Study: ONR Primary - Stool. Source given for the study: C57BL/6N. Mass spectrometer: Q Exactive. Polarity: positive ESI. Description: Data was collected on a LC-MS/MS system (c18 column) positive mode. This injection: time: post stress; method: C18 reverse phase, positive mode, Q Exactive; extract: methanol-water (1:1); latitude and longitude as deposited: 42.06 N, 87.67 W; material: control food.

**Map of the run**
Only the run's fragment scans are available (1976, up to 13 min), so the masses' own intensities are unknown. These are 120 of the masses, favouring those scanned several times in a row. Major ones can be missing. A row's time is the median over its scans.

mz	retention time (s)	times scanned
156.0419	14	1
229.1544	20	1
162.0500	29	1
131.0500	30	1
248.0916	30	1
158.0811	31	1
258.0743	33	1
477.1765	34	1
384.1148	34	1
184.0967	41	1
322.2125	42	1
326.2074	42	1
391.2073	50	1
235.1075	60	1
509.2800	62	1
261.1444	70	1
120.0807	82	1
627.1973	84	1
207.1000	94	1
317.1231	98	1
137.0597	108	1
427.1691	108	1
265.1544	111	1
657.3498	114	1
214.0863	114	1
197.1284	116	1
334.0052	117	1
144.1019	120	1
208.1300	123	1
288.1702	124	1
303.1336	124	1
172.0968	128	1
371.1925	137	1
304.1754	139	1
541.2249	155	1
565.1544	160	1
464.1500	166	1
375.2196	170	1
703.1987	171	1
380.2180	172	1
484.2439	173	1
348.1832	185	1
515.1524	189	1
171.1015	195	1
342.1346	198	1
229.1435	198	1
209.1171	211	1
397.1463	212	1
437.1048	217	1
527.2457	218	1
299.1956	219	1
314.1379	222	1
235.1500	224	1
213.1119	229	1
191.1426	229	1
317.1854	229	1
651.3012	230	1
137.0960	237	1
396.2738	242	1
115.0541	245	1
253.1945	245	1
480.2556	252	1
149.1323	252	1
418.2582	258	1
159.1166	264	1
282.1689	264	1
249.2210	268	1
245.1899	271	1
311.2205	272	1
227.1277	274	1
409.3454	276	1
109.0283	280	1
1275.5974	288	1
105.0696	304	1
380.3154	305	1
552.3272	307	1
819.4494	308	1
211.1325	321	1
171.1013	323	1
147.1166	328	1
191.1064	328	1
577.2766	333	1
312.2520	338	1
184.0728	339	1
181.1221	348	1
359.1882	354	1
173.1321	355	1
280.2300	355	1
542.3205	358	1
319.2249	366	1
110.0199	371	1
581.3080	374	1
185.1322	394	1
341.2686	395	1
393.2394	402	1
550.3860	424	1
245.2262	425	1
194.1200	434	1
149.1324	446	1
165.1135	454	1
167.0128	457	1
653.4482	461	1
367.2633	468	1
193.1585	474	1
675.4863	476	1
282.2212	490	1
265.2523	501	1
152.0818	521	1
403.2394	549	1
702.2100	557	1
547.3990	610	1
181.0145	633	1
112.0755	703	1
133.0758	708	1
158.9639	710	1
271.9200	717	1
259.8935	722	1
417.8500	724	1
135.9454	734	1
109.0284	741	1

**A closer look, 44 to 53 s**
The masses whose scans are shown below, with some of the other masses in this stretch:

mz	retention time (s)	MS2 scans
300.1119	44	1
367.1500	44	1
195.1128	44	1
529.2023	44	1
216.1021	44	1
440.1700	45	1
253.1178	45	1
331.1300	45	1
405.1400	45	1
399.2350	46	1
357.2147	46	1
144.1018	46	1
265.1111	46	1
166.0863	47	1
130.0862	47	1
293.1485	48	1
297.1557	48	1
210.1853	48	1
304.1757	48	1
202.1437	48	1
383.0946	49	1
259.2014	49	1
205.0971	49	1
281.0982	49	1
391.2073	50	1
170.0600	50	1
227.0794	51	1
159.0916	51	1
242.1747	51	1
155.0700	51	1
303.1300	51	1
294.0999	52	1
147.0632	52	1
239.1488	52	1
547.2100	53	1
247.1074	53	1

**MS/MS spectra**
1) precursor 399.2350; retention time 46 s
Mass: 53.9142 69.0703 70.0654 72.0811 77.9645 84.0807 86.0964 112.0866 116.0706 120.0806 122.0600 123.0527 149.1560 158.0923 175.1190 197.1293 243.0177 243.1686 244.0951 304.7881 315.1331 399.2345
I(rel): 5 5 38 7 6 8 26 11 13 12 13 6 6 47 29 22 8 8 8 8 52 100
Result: Ion C17H31N6O5+, likely [M+H]+ of C17H30N6O5; structure open. Class: Polypeptides.
Possible structures for C17H30N6O5 [M+H]+ (probability):
  Pyroglutamylisoleucylarginine, CCC(C)C(NC(=O)C1CCC(=O)N1)C(=O)NC(CCCN=C(N)N)C(=O)O: 21%
  CC(C)CC(NC(=O)C1CCC(=O)N1)C(=O)NC(CCCN=C(N)N)C(=O)O: 13%
  something else: 66%
Fragment ions:
  m/z 399.2345 C17H31N6O5+ (precursor)
  m/z 175.1190 C6H15N4O2+
  m/z 158.0923 C6H12N3O2+
  m/z 122.0600 C7H8NO+
  m/z 120.0806 C8H10N+
  m/z 116.0706 C5H10NO2+
  m/z 112.0866 C5H10N3+
  m/z 86.0964 C5H12N+
  m/z 84.0807 C5H10N+
  m/z 72.0811 C4H10N+
  m/z 70.0654 C4H8N+
  m/z 69.0703 C5H9+

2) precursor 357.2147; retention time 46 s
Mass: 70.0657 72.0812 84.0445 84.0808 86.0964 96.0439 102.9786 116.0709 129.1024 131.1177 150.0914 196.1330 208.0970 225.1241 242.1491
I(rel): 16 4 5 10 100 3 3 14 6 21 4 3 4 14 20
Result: Tentatively Ile-Gln-Pro, CCC(C)C(N)C(=O)NC(CCC(N)=O)C(=O)N1CCCC1C(=O)O or a related isomer (C16H28N4O5, [M+H]+). Class: Carboxylic acids and derivatives.
Fragment ions:
  m/z 242.1491 C11H20N3O3+
  m/z 225.1241 C11H17N2O3+
  m/z 208.0970 C11H14NO3+
  m/z 150.0914 C9H12NO+
  m/z 131.1177 C6H15N2O+
  m/z 129.1024 C6H13N2O+
  m/z 116.0709 C5H10NO2+
  m/z 86.0964 C5H12N+
  m/z 84.0808 C5H10N+
  m/z 84.0445 C4H6NO+
  m/z 70.0657 C4H8N+

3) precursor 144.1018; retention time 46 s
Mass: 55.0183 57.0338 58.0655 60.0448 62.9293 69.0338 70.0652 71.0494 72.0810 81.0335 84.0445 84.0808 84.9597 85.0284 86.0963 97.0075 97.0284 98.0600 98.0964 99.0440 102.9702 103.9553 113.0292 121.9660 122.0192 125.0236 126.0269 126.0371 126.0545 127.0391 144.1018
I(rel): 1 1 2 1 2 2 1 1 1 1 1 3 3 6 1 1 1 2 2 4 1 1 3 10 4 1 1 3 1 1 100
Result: Best ion formula, uncertain: C7H14NO2+. The call may need more than this one scan.

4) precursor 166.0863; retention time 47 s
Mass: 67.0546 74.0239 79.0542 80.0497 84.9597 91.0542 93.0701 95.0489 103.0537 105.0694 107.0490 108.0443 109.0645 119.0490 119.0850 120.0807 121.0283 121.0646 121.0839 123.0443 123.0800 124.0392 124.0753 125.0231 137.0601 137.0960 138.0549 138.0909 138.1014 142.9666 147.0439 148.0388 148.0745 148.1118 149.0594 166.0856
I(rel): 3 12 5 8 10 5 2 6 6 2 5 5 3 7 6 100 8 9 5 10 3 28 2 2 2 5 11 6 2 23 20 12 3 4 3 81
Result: Ion C9H12NO2+, likely [M+H]+ of C9H11NO2; structure open.
Possible structures for C9H11NO2 [M+H]+ (probability):
  Phenylalanine, NC(Cc1ccccc1)C(=O)O: 9%
  2,3,6,7-tetrahydro-1H-indole-2-carboxylic acid, O=C(O)C1CC2=C(CCC=C2)N1: 9%
  4,5-bis(ethenyl)-2,3-dihydro-1H-pyrrole-2-carboxylic acid, C=CC1=C(C=C)NC(C(=O)O)C1: 3%
  something else: 79%
Fragment ions:
  m/z 166.0856 C9H12NO2+ (precursor)
  m/z 138.0909 C8H12NO+ loss of CO
  m/z 138.0549 C7H8NO2+ loss of C2H4
  m/z 124.0392 C6H6NO2+ loss of C3H6
  m/z 123.0443 C7H7O2+ loss of C2H5N
  m/z 121.0646 C8H9O+ loss of CH3NO
  m/z 121.0283 C7H5O2+ loss of C2H7N
  m/z 120.0807 C8H10N+ loss of CH2O2
  m/z 119.0490 C8H7O+ loss of CH5NO
  m/z 108.0443 C6H6NO+ loss of C3H6O
  m/z 107.0490 C7H7O+ loss of C2H5NO
  m/z 103.0537 C8H7+ loss of CH5NO2
  m/z 95.0489 C6H7O+ loss of C3H5NO
  m/z 91.0542 C7H7+ loss of C2H5NO2
  m/z 80.0497 C5H6N+ loss of C4H6O2
  m/z 79.0542 C6H7+ loss of C3H5NO2
  m/z 74.0239 C2H4NO2+ loss of C7H8

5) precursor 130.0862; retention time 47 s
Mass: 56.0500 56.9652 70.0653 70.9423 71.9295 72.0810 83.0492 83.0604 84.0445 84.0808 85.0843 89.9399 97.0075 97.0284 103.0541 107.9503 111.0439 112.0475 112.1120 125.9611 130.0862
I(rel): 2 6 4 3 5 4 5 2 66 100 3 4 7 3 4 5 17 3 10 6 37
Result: Ion C6H12NO2+, likely [M+H]+ of C6H11NO2; structure open. This scan alone may not settle the call.
Possible structures for C6H11NO2 [M+H]+ (probability):
  Pipecolic acid, O=C(O)C1CCCCN1: 6%
  2-imino-3-methylpentanoic acid, CCC(C)C(=N)C(=O)O: 5%
  2-iminohexanoic acid, CCCCC(=N)C(=O)O: 4%
  something else: 85%
Fragment ions:
  m/z 130.0862 C6H12NO2+ (precursor)
  m/z 84.0808 C5H10N+ loss of CH2O2
  m/z 84.0445 C4H6NO+ loss of C2H6O
  m/z 83.0492 C5H7O+ loss of CH5NO
  m/z 70.0653 C4H8N+ loss of C2H4O2

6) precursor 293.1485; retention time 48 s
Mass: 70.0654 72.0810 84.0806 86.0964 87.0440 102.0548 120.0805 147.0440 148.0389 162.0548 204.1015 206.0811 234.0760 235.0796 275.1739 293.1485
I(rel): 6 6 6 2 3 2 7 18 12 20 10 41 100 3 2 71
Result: Best ion formula, uncertain: C15H21N2O4+. This scan alone may not settle the call.
Fragment ions:
  m/z 293.1485 C15H21N2O4+ (precursor)
  m/z 234.0760 C12H12NO4+ loss of C3H9N
  m/z 206.0811 C11H12NO3+ loss of C4H9NO
  m/z 204.1015 C12H14NO2+ loss of C3H7NO2
  m/z 162.0548 C9H8NO2+
  m/z 148.0389 C8H6NO2+
  m/z 147.0440 C9H7O2+
  m/z 120.0805 C8H10N+
  m/z 84.0806 C5H10N+
  m/z 72.0810 C4H10N+
  m/z 70.0654 C4H8N+

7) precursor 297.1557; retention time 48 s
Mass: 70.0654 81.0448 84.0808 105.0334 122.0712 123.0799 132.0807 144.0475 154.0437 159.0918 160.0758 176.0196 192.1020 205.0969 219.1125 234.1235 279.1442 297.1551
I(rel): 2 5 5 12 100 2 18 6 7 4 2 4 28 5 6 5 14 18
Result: Level 4: C13H20N4O4 | [M+H]+.
Fragment ions:
  m/z 297.1551 C13H21N4O4+ (precursor)
  m/z 279.1442 C13H19N4O3+ loss of H2O
  m/z 234.1235 C12H16N3O2+ loss of CH5NO2
  m/z 219.1125 C12H15N2O2+ loss of CH6N2O2
  m/z 205.0969 C11H13N2O2+ loss of C2H8N2O2
  m/z 192.1020 C11H14NO2+
  m/z 159.0918 C10H11N2+
  m/z 132.0807 C9H10N+
  m/z 122.0712 C6H8N3+
  m/z 105.0334 C7H5O+
  m/z 84.0808 C5H10N+
  m/z 81.0448 C4H5N2+

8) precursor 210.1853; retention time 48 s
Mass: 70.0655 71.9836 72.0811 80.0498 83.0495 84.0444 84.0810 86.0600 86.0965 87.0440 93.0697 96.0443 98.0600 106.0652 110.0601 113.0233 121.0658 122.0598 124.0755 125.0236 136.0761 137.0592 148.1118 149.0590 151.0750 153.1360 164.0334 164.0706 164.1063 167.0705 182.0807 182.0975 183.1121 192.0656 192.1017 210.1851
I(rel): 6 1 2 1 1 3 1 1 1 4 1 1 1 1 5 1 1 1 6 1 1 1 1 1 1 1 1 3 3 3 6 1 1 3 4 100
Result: Best ion formula, uncertain: C13H24NO+.

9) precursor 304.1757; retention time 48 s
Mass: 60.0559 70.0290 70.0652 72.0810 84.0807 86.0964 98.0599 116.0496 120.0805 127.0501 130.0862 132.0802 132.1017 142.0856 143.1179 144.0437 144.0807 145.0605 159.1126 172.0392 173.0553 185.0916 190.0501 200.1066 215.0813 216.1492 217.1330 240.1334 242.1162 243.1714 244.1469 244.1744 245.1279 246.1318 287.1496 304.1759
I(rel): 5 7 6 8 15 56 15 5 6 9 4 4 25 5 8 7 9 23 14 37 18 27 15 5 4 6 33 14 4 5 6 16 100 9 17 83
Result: Tentatively N=C(N)NCCCC1NC(=O)C(Cc2ccccc2)NC1=O or a related isomer (C15H21N5O2, [M+H]+). Class: Carboxylic acids and derivatives.
Fragment ions:
  m/z 304.1759 C15H22N5O2+ (precursor)
  m/z 287.1496 C15H19N4O2+ loss of NH3
  m/z 245.1279 C14H17N2O2+ loss of CH5N3
  m/z 217.1330 C13H17N2O+ loss of C2H5N3O
  m/z 216.1492 C13H18N3+ loss of C2H4N2O2
  m/z 215.0813 C12H11N2O2+ loss of C3H11N3
  m/z 200.1066 C13H14NO+
  m/z 185.0916 C6H11N5O2+•
  m/z 172.0392 C10H6NO2+
  m/z 159.1126 C7H15N2O2+
  m/z 144.0807 C10H10N+
  m/z 144.0437 C9H6NO+
  m/z 143.1179 C7H15N2O+
  m/z 142.0856 C7H12NO2+
  m/z 132.1017 C6H14NO2+
  m/z 132.0802 C9H10N+
  m/z 130.0862 C6H12NO2+
  m/z 127.0501 C5H7N2O2+
  m/z 120.0805 C8H10N+
  m/z 116.0496 C8H6N+
  m/z 98.0599 C5H8NO+
  m/z 86.0964 C5H12N+
  m/z 84.0807 C5H10N+
  m/z 72.0810 C4H10N+
  m/z 70.0652 C4H8N+
  m/z 70.0290 C3H4NO+

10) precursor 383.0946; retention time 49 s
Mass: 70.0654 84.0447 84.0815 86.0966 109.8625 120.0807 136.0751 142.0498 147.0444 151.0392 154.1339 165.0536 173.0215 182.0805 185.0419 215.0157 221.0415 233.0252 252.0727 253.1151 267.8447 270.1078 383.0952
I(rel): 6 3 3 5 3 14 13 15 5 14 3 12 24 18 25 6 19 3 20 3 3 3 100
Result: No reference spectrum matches. Candidate ion formulas, none certain: C14H19N6O3S2+ 0.16. Mass differences fit C6H10O5 to 221.0415. Fragments with one fitting formula: 154.1339 C8H16N3+, 142.0498 C6H8NO3+, 120.0807 C8H10N+, 86.0966 C5H12N+, 84.0447 C4H6NO+, 70.0654 C4H8N+.

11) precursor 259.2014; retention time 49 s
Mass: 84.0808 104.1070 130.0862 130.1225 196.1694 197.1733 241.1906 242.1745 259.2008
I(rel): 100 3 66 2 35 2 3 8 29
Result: Ion C13H27N2O3+, likely [M+H]+ of C13H26N2O3; structure open. Class: Carboxylic acids and derivatives.
Fragment ions:
  m/z 259.2008 C13H27N2O3+ (precursor)
  m/z 242.1745 C13H24NO3+ loss of NH3
  m/z 196.1694 C12H22NO+ loss of CH5NO2
  m/z 130.0862 C6H12NO2+
  m/z 84.0808 C5H10N+

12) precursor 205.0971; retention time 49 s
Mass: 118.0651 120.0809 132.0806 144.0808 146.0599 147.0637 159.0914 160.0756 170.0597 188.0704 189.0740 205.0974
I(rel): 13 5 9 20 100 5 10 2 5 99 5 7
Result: Level 2: Tryptophan | C11H12N2O2 | [M+H]+ | NC(Cc1c[nH]c2ccccc12)C(=O)O The isomer O=C(O)CNCc1c[nH]c2ccccc12 fits about as well.
Fragment ions:
  m/z 205.0974 C11H13N2O2+ (precursor)
  m/z 188.0704 C11H10NO2+ loss of NH3
  m/z 170.0597 C11H8NO+ loss of H2O + NH3
  m/z 160.0756 C10H10NO+ loss of CH3NO
  m/z 159.0914 C10H11N2+ loss of CH2O2
  m/z 146.0599 C9H8NO+ loss of C2H5NO
  m/z 144.0808 C10H10N+ loss of CH3NO2
  m/z 132.0806 C9H10N+ loss of C2H3NO2
  m/z 118.0651 C8H8N+ loss of C3H5NO2

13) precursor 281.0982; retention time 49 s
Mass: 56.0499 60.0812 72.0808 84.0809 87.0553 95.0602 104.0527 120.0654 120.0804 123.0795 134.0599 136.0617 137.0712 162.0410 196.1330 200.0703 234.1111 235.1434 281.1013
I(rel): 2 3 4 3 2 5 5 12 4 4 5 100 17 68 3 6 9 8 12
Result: Likely 3-hydroxy-2-(7H-purin-6-ylcarbamoylamino)butanoic acid, CC(O)C(NC(=O)Nc1ncnc2nc[nH]c12)C(=O)O (C10H12N6O4, [M+H]+).
Possible structures for C10H12N6O4 [M+H]+ (probability):
  3-hydroxy-2-(7H-purin-6-ylcarbamoylamino)butanoic acid, CC(O)C(NC(=O)Nc1ncnc2nc[nH]c12)C(=O)O: 70%
  something else: 30%
Fragment ions:
  m/z 281.1013 C10H13N6O4+ (precursor)
  m/z 162.0410 C6H4N5O+ (piece *C(=O)Nc1ncnc2nc[nH]c12)
  m/z 137.0712 C7H9N2O+
  m/z 136.0617 C5H6N5+ protonated adenine
  m/z 120.0654 C4H10NO3+ (piece *NC(C(=O)O)C(C)O)
  m/z 95.0602 C5H7N2+
  m/z 72.0808 C4H10N+

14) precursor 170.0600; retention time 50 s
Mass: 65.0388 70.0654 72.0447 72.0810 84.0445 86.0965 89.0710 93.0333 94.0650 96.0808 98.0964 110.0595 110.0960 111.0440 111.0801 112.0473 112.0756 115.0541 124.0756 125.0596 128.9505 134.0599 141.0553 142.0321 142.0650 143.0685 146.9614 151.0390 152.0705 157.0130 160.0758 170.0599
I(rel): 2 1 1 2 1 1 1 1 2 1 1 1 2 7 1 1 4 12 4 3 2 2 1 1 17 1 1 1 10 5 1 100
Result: Composition C11H8NO+; not identified further.

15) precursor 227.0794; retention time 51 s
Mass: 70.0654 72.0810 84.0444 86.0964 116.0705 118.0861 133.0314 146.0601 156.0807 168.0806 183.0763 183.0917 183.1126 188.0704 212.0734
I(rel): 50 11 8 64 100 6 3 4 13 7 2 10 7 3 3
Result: Elutes with scan 12, and together they fit one molecule, C11H12N2O2, as [M+H]+ there and [M+Na]+ here. Tentatively Tryptophan, NC(Cc1c[nH]c2ccccc12)C(=O)O or a related isomer (C11H12N2O2, [M+Na]+). This scan alone may not settle the call.
Possible structures for C11H12N2O2 [M+Na]+ (probability):
  Tryptophan, NC(Cc1c[nH]c2ccccc12)C(=O)O: 47%
  Isotryptophan, NC(Cc1cc2ccccc2[nH]1)C(=O)O: 3%
  something else: 50%
Fragment ions:
  m/z 156.0807 C11H10N+ loss of H2NNaO2
  m/z 146.0601 C9H8NO+ loss of C2H4NNaO
  m/z 116.0705 C5H10NO2+
  m/z 84.0444 C4H6NO+
  m/z 70.0654 C4H8N+

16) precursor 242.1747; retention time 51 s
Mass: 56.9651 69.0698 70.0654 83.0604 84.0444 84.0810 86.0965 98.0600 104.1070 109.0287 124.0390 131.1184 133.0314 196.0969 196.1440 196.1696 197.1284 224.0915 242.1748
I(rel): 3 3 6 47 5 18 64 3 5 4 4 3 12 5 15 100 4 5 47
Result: Elutes with scan 11, and together they fit one molecule, C13H26N2O3, as [M+H]+ there and [M+H-NH3]+ here. That would make the ion C13H24NO3+.
Fragment ions:
  m/z 242.1748 C13H24NO3+ (precursor)
  m/z 196.1696 C12H22NO+ loss of CH2O2
  m/z 104.1070 C5H14NO+
  m/z 86.0965 C5H12N+
  m/z 84.0810 C5H10N+
  m/z 84.0444 C4H6NO+
  m/z 70.0654 C4H8N+

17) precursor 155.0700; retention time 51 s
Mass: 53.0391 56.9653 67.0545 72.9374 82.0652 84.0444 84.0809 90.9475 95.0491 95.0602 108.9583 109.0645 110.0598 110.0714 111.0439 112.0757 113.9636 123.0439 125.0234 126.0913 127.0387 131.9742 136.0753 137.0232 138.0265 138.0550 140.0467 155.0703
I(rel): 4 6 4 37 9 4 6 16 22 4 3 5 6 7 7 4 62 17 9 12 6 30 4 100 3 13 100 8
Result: Ion C8H11O3+, likely [M+H]+ of C8H10O3; structure open. Some main peaks are unassigned, so the spectrum may be mixed.

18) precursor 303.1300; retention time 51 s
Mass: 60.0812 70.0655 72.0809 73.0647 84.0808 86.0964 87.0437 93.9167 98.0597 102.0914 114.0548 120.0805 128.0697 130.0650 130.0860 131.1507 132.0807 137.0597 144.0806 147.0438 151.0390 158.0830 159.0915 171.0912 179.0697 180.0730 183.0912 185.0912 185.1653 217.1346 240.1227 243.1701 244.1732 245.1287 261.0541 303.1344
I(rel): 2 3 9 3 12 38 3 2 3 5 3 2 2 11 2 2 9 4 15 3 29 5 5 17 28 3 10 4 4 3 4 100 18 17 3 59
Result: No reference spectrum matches. No confident formula. Fragments with one fitting formula: 159.0915 C10H11N2+, 144.0806 C10H10N+, 132.0807 C9H10N+, 130.0650 C9H8N+, 102.0914 C5H12NO+, 86.0964 C5H12N+, 84.0808 C5H10N+, 72.0809 C4H10N+.

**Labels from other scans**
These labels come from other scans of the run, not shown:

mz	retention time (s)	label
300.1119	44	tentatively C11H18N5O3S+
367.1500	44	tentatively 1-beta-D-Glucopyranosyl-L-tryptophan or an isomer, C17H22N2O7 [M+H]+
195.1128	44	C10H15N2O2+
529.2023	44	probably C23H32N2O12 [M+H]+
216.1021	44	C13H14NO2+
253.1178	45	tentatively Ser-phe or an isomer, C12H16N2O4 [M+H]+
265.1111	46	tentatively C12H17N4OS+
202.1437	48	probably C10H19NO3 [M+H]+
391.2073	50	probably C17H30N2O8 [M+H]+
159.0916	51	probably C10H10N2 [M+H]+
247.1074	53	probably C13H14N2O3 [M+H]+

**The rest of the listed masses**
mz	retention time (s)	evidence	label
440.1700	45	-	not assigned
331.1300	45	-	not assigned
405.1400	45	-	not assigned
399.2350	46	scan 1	probably C17H30N6O5 [M+H]+
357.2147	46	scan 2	tentatively Ile-Gln-Pro or an isomer, C16H28N4O5 [M+H]+
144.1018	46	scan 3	tentatively C7H14NO2+
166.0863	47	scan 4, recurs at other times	probably C9H11NO2 [M+H]+ (perhaps background, or a peak's tail)
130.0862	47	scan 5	probably C6H11NO2 [M+H]+
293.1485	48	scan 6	tentatively C15H21N2O4+
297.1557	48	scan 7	probably C13H20N4O4 [M+H]+
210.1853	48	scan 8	tentatively C13H24NO+
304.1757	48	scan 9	tentatively N=C(N)NCCCC1NC(=O)C(Cc2ccccc2)NC1=O or an isomer, C15H21N5O2 [M+H]+
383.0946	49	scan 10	not assigned
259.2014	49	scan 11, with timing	probably [M+NH4]+ of the molecule that gives 242.1747 (C13H23NO3)
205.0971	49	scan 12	putatively Tryptophan or an isomer, C11H12N2O2 [M+H]+
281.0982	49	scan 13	likely 3-hydroxy-2-(7H-purin-6-ylcarbamoylamino)butanoic acid, C10H12N6O4 [M+H]+
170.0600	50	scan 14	probably C11H8NO+
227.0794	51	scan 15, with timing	probably [M+Na]+ of the molecule that gives 205.0971 (putatively Tryptophan or an isomer)
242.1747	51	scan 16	probably C13H23NO3 [M+H]+
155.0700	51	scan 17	probably C8H10O3 [M+H]+ (the spectrum may be mixed)
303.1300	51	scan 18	not assigned
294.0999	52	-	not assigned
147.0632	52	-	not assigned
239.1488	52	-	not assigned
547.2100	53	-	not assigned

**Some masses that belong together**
- At 49 s, 2 masses probably come from one molecule, putatively Tryptophan or an isomer (C11H12N2O2): 205.0971 [M+H]+ and 227.0794 [M+Na]+.
- At 51 s, 2 masses probably come from one molecule, C13H23NO3: 242.1747 [M+H]+ and 259.2014 [M+NH4]+.